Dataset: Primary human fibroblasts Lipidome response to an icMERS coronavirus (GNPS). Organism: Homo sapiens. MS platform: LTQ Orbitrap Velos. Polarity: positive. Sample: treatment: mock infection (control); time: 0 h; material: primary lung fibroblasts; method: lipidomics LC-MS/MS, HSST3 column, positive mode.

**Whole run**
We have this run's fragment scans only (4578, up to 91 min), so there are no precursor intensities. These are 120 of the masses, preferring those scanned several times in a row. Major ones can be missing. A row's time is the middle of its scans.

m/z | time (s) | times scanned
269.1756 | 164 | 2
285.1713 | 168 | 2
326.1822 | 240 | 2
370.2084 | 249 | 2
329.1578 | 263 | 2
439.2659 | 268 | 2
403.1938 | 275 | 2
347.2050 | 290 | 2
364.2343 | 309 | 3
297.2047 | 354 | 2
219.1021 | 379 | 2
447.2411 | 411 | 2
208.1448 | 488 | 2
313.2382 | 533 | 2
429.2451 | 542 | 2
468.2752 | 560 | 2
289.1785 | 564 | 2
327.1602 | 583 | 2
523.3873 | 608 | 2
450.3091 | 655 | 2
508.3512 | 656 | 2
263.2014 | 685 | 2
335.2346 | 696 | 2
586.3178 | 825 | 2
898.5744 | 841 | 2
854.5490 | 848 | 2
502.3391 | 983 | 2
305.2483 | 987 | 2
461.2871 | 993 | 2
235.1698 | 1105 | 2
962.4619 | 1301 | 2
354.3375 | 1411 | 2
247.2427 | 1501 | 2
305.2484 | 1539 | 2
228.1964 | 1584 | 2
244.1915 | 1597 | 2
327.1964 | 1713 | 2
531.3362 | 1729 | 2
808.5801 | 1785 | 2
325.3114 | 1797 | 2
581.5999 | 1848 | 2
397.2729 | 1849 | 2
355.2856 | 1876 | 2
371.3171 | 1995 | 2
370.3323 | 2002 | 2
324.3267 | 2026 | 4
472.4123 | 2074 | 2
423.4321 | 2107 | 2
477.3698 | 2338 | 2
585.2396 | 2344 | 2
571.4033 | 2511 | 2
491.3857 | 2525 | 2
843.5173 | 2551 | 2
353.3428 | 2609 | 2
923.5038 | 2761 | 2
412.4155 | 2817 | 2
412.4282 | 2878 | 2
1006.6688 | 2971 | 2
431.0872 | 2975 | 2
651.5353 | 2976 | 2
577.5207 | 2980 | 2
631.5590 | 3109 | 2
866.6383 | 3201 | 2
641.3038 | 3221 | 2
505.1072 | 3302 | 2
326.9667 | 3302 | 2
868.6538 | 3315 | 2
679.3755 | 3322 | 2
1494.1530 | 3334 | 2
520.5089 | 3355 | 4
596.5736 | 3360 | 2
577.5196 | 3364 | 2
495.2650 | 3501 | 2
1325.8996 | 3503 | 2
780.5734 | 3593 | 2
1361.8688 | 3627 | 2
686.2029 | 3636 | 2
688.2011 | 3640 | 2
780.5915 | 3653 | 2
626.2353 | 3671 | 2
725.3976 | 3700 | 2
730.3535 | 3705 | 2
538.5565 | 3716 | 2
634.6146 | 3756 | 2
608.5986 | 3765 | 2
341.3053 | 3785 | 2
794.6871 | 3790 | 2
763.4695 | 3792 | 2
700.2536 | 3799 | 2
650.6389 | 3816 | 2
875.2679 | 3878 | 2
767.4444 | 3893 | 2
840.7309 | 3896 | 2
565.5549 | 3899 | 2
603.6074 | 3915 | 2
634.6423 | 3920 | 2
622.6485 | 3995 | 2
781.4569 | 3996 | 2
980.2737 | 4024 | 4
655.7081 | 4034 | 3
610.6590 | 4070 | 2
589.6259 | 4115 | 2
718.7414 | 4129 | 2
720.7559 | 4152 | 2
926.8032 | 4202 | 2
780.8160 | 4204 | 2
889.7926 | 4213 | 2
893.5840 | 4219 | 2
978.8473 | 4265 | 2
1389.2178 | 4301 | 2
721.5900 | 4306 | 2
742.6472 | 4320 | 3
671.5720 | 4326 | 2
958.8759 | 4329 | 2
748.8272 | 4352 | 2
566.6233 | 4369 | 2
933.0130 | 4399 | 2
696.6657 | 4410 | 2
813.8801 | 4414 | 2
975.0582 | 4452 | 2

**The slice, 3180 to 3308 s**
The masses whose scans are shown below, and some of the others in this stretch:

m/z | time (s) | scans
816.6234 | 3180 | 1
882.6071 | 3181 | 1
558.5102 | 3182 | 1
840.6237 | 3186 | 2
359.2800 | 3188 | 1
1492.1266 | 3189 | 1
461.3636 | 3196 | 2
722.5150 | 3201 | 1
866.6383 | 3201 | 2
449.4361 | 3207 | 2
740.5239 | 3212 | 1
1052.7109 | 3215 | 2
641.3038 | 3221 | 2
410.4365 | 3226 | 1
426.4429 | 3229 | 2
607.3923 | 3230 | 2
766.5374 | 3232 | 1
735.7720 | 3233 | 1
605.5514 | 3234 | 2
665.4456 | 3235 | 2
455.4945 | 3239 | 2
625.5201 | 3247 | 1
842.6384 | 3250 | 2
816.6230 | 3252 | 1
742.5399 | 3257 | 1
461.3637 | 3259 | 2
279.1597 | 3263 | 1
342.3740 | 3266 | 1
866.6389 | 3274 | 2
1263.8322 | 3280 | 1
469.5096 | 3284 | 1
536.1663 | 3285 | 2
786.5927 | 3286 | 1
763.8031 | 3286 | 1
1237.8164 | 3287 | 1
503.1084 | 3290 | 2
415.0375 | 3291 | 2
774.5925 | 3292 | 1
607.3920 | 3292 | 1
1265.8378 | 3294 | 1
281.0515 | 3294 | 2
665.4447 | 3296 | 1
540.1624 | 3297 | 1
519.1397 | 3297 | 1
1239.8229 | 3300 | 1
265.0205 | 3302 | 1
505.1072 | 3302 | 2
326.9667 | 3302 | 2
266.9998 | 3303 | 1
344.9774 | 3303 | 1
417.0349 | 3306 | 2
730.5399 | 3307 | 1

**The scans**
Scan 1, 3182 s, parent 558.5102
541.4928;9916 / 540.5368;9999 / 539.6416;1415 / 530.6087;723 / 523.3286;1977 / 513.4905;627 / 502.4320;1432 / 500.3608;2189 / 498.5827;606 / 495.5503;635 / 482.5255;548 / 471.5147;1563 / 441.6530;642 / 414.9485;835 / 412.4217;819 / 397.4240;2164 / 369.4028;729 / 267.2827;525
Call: Tentative composition C33H68NO5+. A better scan would help confirm this.

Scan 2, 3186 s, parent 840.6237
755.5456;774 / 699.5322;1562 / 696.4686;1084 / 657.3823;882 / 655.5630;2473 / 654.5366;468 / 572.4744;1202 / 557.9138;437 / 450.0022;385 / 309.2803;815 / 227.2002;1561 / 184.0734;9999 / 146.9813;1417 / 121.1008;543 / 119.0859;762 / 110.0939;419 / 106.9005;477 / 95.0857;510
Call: Low-mass fragments fit 119.0859 C9H11+, 95.0857 C7H11+. Formula: undetermined. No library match.

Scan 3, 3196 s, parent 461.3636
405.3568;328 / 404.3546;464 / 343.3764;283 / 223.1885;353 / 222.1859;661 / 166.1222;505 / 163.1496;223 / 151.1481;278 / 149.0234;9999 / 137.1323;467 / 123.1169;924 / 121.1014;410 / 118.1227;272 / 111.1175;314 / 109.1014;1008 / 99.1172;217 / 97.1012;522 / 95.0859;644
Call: Likely formula C29H48O4 ([M+H]+, ion C29H49O4+). Estimated probability 0.87. Class: Benzene and substituted derivatives.
Possible structures for C29H48O4 [M+H]+ (probability):
1-O-decyl 2-O-undecyl benzene-1,2-dicarboxylate, CCCCCCCCCCCOC(=O)c1ccccc1C(=O)OCCCCCCCCCC, p=0.19
2-henicosoxycarbonylbenzoic acid, CCCCCCCCCCCCCCCCCCCCCOC(=O)c1ccccc1C(=O)O, p=0.07
1-O-decyl 2-O-(9-methyldecyl) benzene-1,2-dicarboxylate, CCCCCCCCCCOC(=O)c1ccccc1C(=O)OCCCCCCCCC(C)C, p=0.03
something else, p=0.71
Annotated peaks:
95.0859 = C7H11+
97.1012 = C7H13+
109.1014 = C8H13+
121.1014 = C9H13+
123.1169 = C9H15+
137.1323 = C10H17+
149.0234 = C8H5O3+

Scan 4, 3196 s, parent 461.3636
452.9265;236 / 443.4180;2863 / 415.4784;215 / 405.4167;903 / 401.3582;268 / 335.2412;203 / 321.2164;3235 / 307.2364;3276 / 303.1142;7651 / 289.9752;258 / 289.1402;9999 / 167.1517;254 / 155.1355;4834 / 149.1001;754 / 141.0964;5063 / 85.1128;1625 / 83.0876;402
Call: Composition C29H49O4+; not identified further. A better scan would help confirm this. Much of the strong signal is not assigned to this ion.

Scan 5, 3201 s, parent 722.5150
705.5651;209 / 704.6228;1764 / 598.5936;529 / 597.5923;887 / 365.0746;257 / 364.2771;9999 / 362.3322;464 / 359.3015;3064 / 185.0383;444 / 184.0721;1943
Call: Tentative composition C41H73NO7P+. Estimated probability 0.86. Class: Glycerophospholipids. A better scan would help confirm this.
Annotated peaks:
184.0721 = C5H15NO4P+

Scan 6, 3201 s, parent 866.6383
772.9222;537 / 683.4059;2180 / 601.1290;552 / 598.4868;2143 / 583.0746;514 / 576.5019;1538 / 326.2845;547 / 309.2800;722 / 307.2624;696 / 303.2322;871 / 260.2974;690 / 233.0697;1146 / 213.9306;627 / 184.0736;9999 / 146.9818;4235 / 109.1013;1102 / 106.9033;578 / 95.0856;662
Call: Low-mass fragments fit 109.1013 C8H13+, 95.0856 C7H11+. Formula: undetermined. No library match.

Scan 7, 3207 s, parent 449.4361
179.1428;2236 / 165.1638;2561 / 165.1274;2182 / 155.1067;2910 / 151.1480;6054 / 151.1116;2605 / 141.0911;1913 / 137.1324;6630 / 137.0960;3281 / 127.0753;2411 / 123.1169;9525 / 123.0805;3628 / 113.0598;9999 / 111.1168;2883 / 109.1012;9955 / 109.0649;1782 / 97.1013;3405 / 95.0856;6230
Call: The ion is best explained as C30H57O2+.
Annotated peaks:
95.0856 = C7H11+
97.1013 = C7H13+
109.0649 = C7H9O+
109.1012 = C8H13+
111.1168 = C8H15+
113.0598 = C6H9O2+
123.0805 = C8H11O+
123.1169 = C9H15+
127.0753 = C7H11O2+
137.0960 = C9H13O+
137.1324 = C10H17+
141.0911 = C8H13O2+
151.1116 = C10H15O+
151.1480 = C11H19+
155.1067 = C9H15O2+
165.1274 = C11H17O+
165.1638 = C12H21+
179.1428 = C12H19O+

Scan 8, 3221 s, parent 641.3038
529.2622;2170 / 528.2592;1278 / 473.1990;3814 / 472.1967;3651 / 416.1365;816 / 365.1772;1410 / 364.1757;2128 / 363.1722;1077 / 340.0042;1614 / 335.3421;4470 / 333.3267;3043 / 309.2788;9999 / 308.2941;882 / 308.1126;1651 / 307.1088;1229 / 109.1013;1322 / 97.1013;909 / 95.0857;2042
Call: Low-mass fragments fit 109.1013 C8H13+, 97.1013 C7H13+, 95.0857 C7H11+. Formula: undetermined. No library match.

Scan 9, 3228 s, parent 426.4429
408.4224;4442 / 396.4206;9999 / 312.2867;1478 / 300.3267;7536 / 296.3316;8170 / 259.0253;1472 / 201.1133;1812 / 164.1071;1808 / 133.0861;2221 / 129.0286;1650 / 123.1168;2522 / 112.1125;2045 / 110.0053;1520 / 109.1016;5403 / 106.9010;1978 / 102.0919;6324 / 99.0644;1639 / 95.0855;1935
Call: Low-mass fragments fit 123.1168 C9H15+, 112.1125 C7H14N+, 109.1016 C8H13+, 95.0855 C7H11+. Formula candidates: C26H56N3O+ 0.08. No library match.

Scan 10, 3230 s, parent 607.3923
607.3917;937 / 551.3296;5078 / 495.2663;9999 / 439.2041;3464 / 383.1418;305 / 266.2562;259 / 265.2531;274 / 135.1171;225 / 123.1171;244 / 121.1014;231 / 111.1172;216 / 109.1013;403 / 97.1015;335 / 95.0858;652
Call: Likely formula C38H55O4P ([M+H]+, ion C38H56O4P+). Estimated probability 0.81.
Possible structures for C38H55O4P [M+H]+ (probability):
CC(C)(C)c1ccc(OP(=O)(Oc2ccc(C(C)(C)C)cc2C(C)(C)C)Oc2ccc(C(C)(C)C)cc2C(C)(C)C)cc1 (in silico), p=0.15
(2-tert-butylphenyl) bis(2,4-ditert-butylphenyl) phosphate, CC(C)(C)c1ccc(OP(=O)(Oc2ccccc2C(C)(C)C)Oc2ccc(C(C)(C)C)cc2C(C)(C)C)c(C(C)(C)C)c1, p=0.06
something else, p=0.79
Annotated peaks:
95.0858 = C7H11+
109.1013 = C8H13+
439.2041 = C26H32O4P+ loss of C12H24
495.2663 = C30H40O4P+ loss of C8H16
551.3296 = C34H48O4P+ loss of C4H8
607.3917 = C38H56O4P+ precursor

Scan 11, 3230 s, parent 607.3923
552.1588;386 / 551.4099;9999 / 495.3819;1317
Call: Tentative composition C38H56O4P+. A better scan would help confirm this.

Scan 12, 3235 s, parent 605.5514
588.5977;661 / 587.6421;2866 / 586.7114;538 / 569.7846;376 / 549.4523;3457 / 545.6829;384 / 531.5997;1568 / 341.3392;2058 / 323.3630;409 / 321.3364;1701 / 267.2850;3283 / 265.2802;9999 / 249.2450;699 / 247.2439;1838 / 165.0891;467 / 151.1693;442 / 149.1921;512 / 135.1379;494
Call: Tentative composition C39H73O4+.

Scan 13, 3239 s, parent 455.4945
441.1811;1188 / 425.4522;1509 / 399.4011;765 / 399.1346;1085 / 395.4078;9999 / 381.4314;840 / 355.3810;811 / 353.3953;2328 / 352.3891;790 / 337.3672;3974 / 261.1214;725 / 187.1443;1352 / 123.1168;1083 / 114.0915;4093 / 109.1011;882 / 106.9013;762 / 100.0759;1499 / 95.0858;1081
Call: Low-mass fragments fit 123.1168 C9H15+, 109.1011 C8H13+, 95.0858 C7H11+. Formula: undetermined. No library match.

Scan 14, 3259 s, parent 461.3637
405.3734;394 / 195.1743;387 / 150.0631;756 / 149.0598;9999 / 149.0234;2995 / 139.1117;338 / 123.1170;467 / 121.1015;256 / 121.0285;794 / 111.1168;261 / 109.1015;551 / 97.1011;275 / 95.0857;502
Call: Tentative composition C29H49O4+. This spectrum alone may not be enough to confirm it. Estimated probability 0.76.
Annotated peaks:
95.0857 = C7H11+
109.1015 = C8H13+
121.0285 = C7H5O2+
123.1170 = C9H15+
149.0234 = C8H5O3+
149.0598 = C9H9O2+

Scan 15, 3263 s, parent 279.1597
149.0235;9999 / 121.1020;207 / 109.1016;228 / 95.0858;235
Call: [M+H]+ of C16H22O4; a weak lead is Dibutyl phthalate, CCCCOC(=O)c1ccccc1C(=O)OCCCC or something close to it. Estimated probability 0.51. Class: Benzene and substituted derivatives.
Annotated peaks:
149.0235 = C8H5O3+ loss of C8H18O

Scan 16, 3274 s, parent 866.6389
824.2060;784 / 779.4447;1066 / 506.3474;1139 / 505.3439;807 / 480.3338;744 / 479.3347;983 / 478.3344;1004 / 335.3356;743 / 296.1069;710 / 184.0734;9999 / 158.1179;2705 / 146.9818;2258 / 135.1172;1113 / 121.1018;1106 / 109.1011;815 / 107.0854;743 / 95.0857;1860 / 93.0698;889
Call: Low-mass fragments fit 135.1172 C10H15+, 121.1018 C9H13+, 109.1011 C8H13+, 107.0854 C8H11+, 95.0857 C7H11+, 93.0698 C7H9+. Formula: undetermined. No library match.

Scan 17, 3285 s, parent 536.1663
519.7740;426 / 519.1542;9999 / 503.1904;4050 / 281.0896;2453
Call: Reads as siloxane background ion. A better scan would help confirm this. Estimated probability 0.93.

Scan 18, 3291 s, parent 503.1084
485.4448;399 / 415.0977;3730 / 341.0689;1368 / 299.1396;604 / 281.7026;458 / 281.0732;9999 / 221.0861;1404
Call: Reads as siloxane background ion. A better scan would help confirm this. Estimated probability 0.93.

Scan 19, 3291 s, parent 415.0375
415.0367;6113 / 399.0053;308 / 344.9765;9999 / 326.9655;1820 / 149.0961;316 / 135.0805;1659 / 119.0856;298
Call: Reads as inorganic or metal-containing ion. A better scan would help confirm this. Estimated probability 0.77.

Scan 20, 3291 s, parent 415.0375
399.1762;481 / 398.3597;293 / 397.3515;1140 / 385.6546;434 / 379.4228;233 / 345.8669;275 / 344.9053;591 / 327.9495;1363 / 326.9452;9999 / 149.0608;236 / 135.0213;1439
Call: Reads as inorganic or metal-containing ion. A better scan would help confirm this. Estimated probability 0.78.

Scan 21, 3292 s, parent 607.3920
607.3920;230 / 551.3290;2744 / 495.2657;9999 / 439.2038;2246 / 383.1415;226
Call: Likely formula C38H55O4P ([M+H]+, ion C38H56O4P+). Estimated probability 0.88. Class: Organic phosphoric acids and derivatives.
Possible structures for C38H55O4P [M+H]+ (probability):
CC(C)(C)c1ccc(OP(=O)(Oc2ccc(C(C)(C)C)cc2C(C)(C)C)Oc2ccc(C(C)(C)C)cc2C(C)(C)C)cc1 (in silico), p=0.16
(2-tert-butylphenyl) bis(2,4-ditert-butylphenyl) phosphate, CC(C)(C)c1ccc(OP(=O)(Oc2ccccc2C(C)(C)C)Oc2ccc(C(C)(C)C)cc2C(C)(C)C)c(C(C)(C)C)c1, p=0.04
something else, p=0.80
Annotated peaks:
439.2038 = C26H32O4P+ loss of C12H24
495.2657 = C30H40O4P+ loss of C8H16
551.3290 = C34H48O4P+ loss of C4H8
607.3920 = C38H56O4P+ precursor

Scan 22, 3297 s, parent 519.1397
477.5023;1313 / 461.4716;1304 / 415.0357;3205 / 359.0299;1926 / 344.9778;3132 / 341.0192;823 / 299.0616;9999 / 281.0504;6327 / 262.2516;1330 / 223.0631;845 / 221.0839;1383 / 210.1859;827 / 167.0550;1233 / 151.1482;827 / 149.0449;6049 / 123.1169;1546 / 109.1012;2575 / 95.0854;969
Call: Low-mass fragments fit 151.1482 C11H19+, 123.1169 C9H15+, 109.1012 C8H13+, 95.0854 C7H11+. Formula: undetermined. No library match.

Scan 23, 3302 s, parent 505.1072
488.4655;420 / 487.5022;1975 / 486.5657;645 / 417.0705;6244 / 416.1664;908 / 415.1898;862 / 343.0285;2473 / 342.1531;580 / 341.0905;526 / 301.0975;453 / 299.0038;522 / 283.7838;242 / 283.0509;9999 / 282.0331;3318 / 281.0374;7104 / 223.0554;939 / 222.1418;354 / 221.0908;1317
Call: Reads as siloxane background ion. A better scan would help confirm this. Estimated probability 0.93.

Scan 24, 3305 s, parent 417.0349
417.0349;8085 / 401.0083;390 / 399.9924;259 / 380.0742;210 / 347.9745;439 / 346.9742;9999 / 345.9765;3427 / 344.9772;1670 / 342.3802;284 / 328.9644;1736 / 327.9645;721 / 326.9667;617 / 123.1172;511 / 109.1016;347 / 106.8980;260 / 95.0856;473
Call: Reads as inorganic or metal-containing ion. Estimated probability 0.80.

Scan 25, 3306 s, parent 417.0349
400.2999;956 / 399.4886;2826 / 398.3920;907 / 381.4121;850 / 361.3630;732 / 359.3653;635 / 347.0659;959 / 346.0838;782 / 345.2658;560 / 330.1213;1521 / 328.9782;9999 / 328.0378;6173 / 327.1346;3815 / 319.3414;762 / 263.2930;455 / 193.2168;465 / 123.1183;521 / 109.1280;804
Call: Reads as inorganic or metal-containing ion. A better scan would help confirm this. Estimated probability 0.78.

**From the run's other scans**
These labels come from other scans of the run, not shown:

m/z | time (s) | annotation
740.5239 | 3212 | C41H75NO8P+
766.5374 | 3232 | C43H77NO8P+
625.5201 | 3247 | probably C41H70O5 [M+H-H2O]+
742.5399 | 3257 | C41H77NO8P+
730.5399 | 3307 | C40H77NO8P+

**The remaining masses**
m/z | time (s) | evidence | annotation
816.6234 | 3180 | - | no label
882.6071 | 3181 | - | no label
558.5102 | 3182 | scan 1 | tentatively C33H68NO5+
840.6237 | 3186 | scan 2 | no label
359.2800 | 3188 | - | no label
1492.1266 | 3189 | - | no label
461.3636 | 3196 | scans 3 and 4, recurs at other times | probably C29H48O4 [M+H]+ (perhaps background, or a peak's tail)
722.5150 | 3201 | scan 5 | tentatively C41H73NO7P+
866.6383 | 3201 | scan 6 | no label
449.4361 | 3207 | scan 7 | C30H57O2+
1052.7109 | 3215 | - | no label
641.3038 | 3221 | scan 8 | no label
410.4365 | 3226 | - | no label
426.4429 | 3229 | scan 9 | no label
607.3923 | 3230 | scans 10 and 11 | probably C38H55O4P [M+H]+
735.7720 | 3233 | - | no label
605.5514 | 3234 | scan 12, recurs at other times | tentatively C39H73O4+ (perhaps background, or a peak's tail)
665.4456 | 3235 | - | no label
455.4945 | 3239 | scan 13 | no label
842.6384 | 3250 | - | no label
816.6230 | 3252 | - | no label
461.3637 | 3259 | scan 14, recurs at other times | tentatively C29H49O4+ (perhaps background, or a peak's tail)
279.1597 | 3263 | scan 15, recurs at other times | tentatively Dibutyl phthalate or an isomer, C16H22O4 [M+H]+, usually a lab contaminant (perhaps background, or a peak's tail)
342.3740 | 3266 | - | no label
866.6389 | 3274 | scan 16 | no label
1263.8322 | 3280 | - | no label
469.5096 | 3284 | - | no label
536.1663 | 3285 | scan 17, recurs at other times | probably a siloxane background ion (perhaps background, or a peak's tail)
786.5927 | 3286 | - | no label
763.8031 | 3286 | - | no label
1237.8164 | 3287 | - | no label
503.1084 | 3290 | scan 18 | probably a siloxane background ion
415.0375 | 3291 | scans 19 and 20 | probably an inorganic or metal-containing ion
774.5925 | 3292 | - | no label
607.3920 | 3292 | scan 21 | probably C38H55O4P [M+H]+
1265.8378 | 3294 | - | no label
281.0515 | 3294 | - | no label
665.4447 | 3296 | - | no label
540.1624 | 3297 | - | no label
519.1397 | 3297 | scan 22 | no label
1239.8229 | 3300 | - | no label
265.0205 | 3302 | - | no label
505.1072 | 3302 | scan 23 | probably a siloxane background ion
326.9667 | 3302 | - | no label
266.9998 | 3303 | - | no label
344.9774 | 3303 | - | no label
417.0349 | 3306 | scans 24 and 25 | probably an inorganic or metal-containing ion